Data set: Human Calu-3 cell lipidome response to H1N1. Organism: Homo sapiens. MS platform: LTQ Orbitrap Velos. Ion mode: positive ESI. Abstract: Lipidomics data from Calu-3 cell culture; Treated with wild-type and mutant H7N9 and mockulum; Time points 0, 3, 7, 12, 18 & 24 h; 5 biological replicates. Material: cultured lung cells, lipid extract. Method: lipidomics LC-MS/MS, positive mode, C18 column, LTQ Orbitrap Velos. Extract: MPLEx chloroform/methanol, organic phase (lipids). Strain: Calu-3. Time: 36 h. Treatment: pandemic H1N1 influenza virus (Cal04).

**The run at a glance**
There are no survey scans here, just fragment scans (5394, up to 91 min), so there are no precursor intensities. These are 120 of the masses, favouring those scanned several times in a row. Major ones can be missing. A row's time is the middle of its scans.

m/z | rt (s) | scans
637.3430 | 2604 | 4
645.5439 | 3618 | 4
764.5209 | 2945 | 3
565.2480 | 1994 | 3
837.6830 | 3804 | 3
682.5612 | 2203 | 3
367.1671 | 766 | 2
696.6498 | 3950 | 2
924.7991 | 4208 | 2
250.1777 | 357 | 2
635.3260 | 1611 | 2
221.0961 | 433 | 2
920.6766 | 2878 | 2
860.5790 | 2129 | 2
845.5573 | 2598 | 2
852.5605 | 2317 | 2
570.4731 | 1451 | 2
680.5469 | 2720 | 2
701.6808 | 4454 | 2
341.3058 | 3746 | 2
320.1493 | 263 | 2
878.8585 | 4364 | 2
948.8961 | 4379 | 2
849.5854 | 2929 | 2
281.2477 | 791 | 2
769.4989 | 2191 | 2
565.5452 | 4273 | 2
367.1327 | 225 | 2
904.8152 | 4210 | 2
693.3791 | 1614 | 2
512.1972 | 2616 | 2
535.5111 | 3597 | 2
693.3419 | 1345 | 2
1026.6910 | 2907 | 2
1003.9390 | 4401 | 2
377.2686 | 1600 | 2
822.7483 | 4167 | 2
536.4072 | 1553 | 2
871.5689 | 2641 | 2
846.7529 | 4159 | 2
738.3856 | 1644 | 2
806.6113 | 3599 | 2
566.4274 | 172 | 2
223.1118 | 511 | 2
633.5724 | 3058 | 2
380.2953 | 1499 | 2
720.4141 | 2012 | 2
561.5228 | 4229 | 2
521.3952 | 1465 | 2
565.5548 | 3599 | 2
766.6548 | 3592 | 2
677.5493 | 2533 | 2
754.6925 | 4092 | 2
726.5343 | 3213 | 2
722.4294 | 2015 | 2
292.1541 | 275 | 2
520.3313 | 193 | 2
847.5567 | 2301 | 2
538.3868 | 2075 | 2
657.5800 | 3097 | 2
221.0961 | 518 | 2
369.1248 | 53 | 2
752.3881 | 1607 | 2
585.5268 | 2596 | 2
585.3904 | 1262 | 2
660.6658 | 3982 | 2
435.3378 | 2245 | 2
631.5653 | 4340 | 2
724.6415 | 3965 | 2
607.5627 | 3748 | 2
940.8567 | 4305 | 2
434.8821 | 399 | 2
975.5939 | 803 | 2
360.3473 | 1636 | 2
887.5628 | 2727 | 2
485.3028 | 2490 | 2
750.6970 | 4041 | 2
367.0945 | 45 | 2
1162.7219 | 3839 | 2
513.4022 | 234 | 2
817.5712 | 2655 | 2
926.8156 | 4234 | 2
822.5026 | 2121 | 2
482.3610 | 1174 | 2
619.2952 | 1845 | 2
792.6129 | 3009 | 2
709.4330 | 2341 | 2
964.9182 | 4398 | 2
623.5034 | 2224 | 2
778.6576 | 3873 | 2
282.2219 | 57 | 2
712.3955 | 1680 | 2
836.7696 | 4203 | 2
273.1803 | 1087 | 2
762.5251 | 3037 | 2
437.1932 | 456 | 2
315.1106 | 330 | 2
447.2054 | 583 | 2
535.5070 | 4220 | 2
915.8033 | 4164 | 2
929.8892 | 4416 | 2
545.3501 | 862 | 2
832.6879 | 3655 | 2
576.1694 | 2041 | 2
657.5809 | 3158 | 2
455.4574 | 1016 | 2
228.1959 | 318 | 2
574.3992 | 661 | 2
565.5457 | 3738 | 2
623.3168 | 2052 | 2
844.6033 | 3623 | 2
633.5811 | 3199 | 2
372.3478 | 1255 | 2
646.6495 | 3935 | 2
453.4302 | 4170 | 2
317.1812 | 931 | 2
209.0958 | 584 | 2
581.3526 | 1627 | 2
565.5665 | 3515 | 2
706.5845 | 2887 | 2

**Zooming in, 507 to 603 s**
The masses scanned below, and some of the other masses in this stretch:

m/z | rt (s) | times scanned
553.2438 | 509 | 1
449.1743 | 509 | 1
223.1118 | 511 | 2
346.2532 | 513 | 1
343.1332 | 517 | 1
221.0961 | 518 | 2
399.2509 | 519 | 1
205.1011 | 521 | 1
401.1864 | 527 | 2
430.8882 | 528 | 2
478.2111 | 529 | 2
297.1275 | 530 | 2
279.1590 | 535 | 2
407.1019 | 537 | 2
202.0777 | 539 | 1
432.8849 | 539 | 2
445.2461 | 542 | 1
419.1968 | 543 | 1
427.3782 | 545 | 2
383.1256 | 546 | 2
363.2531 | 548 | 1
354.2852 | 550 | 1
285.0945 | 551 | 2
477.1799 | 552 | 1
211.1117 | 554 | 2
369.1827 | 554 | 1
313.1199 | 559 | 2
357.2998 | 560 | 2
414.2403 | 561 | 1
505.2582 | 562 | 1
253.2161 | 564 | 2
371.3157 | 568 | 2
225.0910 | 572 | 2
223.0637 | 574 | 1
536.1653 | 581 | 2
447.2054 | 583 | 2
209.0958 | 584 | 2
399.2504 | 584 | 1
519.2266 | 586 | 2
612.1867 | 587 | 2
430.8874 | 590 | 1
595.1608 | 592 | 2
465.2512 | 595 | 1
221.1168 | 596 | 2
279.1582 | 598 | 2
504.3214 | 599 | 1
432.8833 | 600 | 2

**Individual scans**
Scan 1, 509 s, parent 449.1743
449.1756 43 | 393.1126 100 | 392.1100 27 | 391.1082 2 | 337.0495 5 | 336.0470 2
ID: Precursor loses C4H8 to 393.1126. Candidate ion formulas, none certain: C30H25O4+ 0.40; C22H29N2O6S+ 0.13.

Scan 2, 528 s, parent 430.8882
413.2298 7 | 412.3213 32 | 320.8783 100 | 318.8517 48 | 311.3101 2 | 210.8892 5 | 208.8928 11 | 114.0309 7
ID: Likely inorganic or metal-containing ion. A better scan would help confirm this. Confidence 0.78.

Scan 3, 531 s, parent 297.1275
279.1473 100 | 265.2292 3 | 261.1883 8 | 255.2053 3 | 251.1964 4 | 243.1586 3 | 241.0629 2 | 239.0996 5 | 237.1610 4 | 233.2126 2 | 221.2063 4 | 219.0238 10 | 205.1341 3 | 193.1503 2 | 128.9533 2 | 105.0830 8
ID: Ion formula C22H17O+; adduct and structure open. A better scan would help confirm this. Much of the strong signal is not assigned to this ion.

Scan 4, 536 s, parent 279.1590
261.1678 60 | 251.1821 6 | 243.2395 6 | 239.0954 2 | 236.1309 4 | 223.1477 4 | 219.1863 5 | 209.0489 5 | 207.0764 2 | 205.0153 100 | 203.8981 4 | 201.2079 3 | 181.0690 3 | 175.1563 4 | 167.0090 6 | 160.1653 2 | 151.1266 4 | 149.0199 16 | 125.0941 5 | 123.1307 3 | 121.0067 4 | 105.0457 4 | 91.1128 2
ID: Ion formula C16H23O4+; adduct and structure open. A better scan would help confirm this. Much of the strong signal is not assigned to this ion.

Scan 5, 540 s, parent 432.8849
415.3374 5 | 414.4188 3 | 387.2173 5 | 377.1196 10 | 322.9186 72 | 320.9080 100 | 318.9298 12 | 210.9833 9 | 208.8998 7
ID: Likely inorganic or metal-containing ion. Confidence 0.80.

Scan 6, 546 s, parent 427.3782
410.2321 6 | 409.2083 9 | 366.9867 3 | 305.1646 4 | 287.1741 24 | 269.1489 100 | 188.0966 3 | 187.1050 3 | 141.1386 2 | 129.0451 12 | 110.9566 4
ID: Ion formula C26H51O4+; adduct and structure open. A better scan would help confirm this. Much of the strong signal is not assigned to this ion.

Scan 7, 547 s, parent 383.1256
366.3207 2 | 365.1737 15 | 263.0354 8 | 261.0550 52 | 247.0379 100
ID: Ion formula probably C23H20NaO4+. A better scan would help confirm this. Confidence 0.73.
Fragment ions: 261.0550 = C17H9O3+

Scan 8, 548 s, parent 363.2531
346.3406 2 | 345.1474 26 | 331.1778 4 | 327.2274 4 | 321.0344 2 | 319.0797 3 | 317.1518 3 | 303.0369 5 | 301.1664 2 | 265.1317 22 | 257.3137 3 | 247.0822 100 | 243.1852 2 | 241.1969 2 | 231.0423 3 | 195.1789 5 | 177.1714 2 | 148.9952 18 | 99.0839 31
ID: Ion formula probably C22H35O4+. A better scan would help confirm this. Much of the strong signal is not assigned to this ion.

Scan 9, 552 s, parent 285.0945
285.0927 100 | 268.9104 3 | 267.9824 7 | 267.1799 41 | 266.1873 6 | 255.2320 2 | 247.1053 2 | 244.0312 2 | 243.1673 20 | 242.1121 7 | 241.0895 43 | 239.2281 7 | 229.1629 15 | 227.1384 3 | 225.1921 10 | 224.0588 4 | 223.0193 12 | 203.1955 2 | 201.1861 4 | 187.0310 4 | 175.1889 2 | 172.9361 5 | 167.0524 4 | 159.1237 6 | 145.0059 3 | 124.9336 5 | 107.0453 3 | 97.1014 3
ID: Low-mass fragments fit 159.1237 C6H15N4O+, 97.1014 C7H13+.

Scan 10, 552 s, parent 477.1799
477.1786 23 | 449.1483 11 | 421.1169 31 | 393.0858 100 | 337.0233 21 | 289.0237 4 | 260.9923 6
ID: Precursor loses C2H4 to 449.1483, C4H8 to 421.1169. Candidate ion formulas, none certain: C21H33O10S+ 0.47.

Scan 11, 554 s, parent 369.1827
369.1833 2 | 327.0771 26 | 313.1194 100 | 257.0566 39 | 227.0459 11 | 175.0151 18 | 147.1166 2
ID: Ion formula probably C21H25N2O4+. Confidence 0.73.
Fragment ions: 369.1833 = precursor; 313.1194 = C17H17N2O4+; 257.0566 = C13H9N2O4+; 227.0459 = C12H7N2O3+

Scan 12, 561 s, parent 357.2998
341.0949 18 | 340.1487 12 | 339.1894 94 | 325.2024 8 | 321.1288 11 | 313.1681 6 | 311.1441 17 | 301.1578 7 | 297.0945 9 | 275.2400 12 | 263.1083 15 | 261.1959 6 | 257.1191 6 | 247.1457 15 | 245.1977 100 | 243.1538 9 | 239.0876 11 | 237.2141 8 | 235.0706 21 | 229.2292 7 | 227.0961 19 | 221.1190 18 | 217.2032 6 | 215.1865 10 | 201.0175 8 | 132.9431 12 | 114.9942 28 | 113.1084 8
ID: Ion formula C21H41O4+; adduct and structure open. A better scan would help confirm this. Much of the strong signal is not assigned to this ion.

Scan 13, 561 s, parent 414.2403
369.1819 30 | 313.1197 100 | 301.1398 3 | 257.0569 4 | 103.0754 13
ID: Precursor loses C2H7N to 369.1819. Low-mass fragments fit 103.0754 C5H11O2+. Candidate ion formulas, none certain: C21H37NO5P+ 0.30.

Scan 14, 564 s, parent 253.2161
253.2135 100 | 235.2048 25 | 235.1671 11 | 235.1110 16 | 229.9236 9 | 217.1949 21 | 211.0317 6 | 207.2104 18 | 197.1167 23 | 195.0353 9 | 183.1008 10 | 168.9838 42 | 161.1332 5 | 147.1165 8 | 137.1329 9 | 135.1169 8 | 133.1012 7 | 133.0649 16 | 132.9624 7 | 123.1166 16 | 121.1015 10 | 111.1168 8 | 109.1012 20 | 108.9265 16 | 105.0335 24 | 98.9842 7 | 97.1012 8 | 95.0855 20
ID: Precursor loses H2O to 235.2048, 2 H2O to 217.1949, CH2O2 to 207.2104. Low-mass fragments fit 137.1329 C10H17+, 135.1169 C10H15+, 123.1166 C9H15+, 121.1015 C9H13+, 111.1168 C8H15+, 109.1012 C8H13+, 97.1012 C7H13+, 95.0855 C7H11+.

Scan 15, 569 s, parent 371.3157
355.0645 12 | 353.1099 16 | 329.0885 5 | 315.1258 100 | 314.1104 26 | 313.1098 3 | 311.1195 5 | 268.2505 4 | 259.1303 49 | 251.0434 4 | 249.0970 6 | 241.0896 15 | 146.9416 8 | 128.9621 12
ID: Ion formula probably C22H43O4+. A better scan would help confirm this. Much of the strong signal is not assigned to this ion.

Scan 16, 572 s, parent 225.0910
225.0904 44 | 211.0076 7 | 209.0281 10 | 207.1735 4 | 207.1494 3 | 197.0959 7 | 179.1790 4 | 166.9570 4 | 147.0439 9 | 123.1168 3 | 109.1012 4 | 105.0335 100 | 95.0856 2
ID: Ion formula probably C15H13O2+. This spectrum alone may not be enough to confirm it. Confidence 0.62.
Candidates for C15H12O2 [M+H]+, with the chance of each: Dibenzoylmethane, O=C(CC(=O)c1ccccc1)c1ccccc1 0.21; other 0.79
Fragment ions: 225.0904 = precursor; 197.0959 = C14H13O+; 147.0439 = C9H7O2+; 105.0335 = C7H5O+

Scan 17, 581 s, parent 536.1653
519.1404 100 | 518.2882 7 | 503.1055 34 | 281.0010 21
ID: Likely siloxane background ion. A better scan would help confirm this. Confidence 0.93.

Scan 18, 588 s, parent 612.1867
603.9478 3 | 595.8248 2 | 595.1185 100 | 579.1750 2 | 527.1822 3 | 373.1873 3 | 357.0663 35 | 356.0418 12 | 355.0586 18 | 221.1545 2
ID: Likely siloxane background ion. A better scan would help confirm this. Confidence 0.93.

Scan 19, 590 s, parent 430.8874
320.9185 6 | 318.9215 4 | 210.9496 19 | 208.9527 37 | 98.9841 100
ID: Likely inorganic or metal-containing ion. Confidence 0.80.

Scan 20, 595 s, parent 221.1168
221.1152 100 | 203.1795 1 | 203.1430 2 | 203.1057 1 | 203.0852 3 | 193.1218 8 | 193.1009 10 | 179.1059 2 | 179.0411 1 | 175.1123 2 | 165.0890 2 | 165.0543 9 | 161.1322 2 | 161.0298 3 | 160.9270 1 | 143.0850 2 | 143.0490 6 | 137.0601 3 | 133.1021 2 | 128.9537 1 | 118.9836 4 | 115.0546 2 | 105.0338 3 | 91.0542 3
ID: Ion C13H17O3+, likely [M+H]+ of C13H16O3; structure open. Confidence 0.71.
Candidates for C13H16O3 [M+H]+, with the chance of each: 8-methoxy-2,2-dimethyl-3,4-dihydrochromene-6-carbaldehyde, COc1cc(C=O)cc2c1OC(C)(C)CC2 0.24; other 0.76
Fragment ions: 221.1152 = precursor; 203.1057 = C13H15O2+; 193.1218 = C12H17O2+; 179.1059 = C11H15O2+; 175.1123 = C12H15O+; 165.0543 = C9H9O3+; 143.0850 = C11H11+; 143.0490 = C10H7O+; 137.0601 = C8H9O2+; 133.1021 = C10H13+; 115.0546 = C9H7+; 105.0338 = C7H5O+; 91.0542 = C7H7+

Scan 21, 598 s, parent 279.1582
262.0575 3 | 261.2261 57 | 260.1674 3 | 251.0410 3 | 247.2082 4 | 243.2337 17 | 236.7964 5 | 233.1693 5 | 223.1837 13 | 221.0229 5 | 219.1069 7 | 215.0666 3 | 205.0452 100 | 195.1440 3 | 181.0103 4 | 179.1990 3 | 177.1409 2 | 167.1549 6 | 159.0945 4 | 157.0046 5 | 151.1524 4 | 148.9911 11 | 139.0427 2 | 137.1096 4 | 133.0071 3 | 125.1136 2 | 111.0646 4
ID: Ion formula C16H23O4+; adduct and structure open. A better scan would help confirm this. Much of the strong signal is not assigned to this ion.

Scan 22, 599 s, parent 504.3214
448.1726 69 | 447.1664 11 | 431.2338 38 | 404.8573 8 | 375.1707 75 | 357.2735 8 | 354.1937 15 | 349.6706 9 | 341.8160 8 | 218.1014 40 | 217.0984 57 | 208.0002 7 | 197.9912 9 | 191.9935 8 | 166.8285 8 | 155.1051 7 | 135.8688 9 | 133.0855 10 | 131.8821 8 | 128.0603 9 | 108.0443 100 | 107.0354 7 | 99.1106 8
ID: Ion formula probably C29H47NO4P+. Confidence 0.65.
Fragment ions: 431.2338 = C25H36O4P+; 375.1707 = C21H28O4P+; 354.1937 = C19H31O4P+•; 217.0984 = C10H18O3P+

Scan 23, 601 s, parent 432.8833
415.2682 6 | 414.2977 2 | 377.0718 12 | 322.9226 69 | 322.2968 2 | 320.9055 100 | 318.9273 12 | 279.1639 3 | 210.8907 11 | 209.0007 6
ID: Likely inorganic or metal-containing ion. A better scan would help confirm this. Confidence 0.51.

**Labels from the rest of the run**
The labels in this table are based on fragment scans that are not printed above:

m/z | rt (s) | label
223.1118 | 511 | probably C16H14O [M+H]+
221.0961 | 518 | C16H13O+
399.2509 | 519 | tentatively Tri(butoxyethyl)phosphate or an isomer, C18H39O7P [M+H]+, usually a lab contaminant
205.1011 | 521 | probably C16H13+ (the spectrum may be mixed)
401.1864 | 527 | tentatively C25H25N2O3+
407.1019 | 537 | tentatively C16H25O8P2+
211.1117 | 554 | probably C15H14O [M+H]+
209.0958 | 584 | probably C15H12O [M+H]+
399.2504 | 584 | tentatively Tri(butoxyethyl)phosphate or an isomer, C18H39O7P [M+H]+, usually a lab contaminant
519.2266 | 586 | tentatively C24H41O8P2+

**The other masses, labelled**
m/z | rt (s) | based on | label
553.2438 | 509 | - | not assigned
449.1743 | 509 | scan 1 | not assigned
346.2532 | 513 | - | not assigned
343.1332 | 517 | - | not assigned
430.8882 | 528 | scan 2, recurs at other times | probably an inorganic or metal-containing ion (perhaps background, or a peak's tail)
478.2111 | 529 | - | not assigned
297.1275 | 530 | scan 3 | probably C22H17O+ (the spectrum may be mixed)
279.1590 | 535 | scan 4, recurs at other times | probably C16H23O4+ (the spectrum may be mixed) (perhaps background, or a peak's tail)
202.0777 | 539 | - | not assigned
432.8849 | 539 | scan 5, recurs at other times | probably an inorganic or metal-containing ion (perhaps background, or a peak's tail)
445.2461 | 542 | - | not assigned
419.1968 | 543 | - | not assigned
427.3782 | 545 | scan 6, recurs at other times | probably C26H51O4+ (the spectrum may be mixed) (perhaps background, or a peak's tail)
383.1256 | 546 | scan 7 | tentatively C23H20NaO4+
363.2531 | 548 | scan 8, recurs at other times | tentatively C22H35O4+ (the spectrum may be mixed) (perhaps background, or a peak's tail)
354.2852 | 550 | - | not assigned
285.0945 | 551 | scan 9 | not assigned
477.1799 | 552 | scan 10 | not assigned
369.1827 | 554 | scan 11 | tentatively C21H25N2O4+
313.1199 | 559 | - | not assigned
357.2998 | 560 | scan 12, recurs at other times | probably C21H41O4+ (the spectrum may be mixed) (perhaps background, or a peak's tail)
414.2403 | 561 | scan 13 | not assigned
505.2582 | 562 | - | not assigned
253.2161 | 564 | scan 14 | not assigned
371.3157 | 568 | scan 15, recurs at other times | tentatively C22H43O4+ (the spectrum may be mixed) (perhaps background, or a peak's tail)
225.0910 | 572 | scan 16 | tentatively C15H13O2+
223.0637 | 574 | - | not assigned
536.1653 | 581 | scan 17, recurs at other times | probably a siloxane background ion (perhaps background, or a peak's tail)
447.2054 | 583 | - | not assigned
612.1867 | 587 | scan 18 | probably a siloxane background ion
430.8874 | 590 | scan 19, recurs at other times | probably an inorganic or metal-containing ion (perhaps background, or a peak's tail)
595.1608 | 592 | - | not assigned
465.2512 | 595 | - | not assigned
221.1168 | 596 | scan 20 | probably C13H16O3 [M+H]+
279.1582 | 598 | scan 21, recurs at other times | probably C16H23O4+ (the spectrum may be mixed) (perhaps background, or a peak's tail)
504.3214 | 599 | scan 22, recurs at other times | tentatively C29H47NO4P+ (perhaps background, or a peak's tail)
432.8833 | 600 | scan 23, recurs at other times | probably an inorganic or metal-containing ion (perhaps background, or a peak's tail)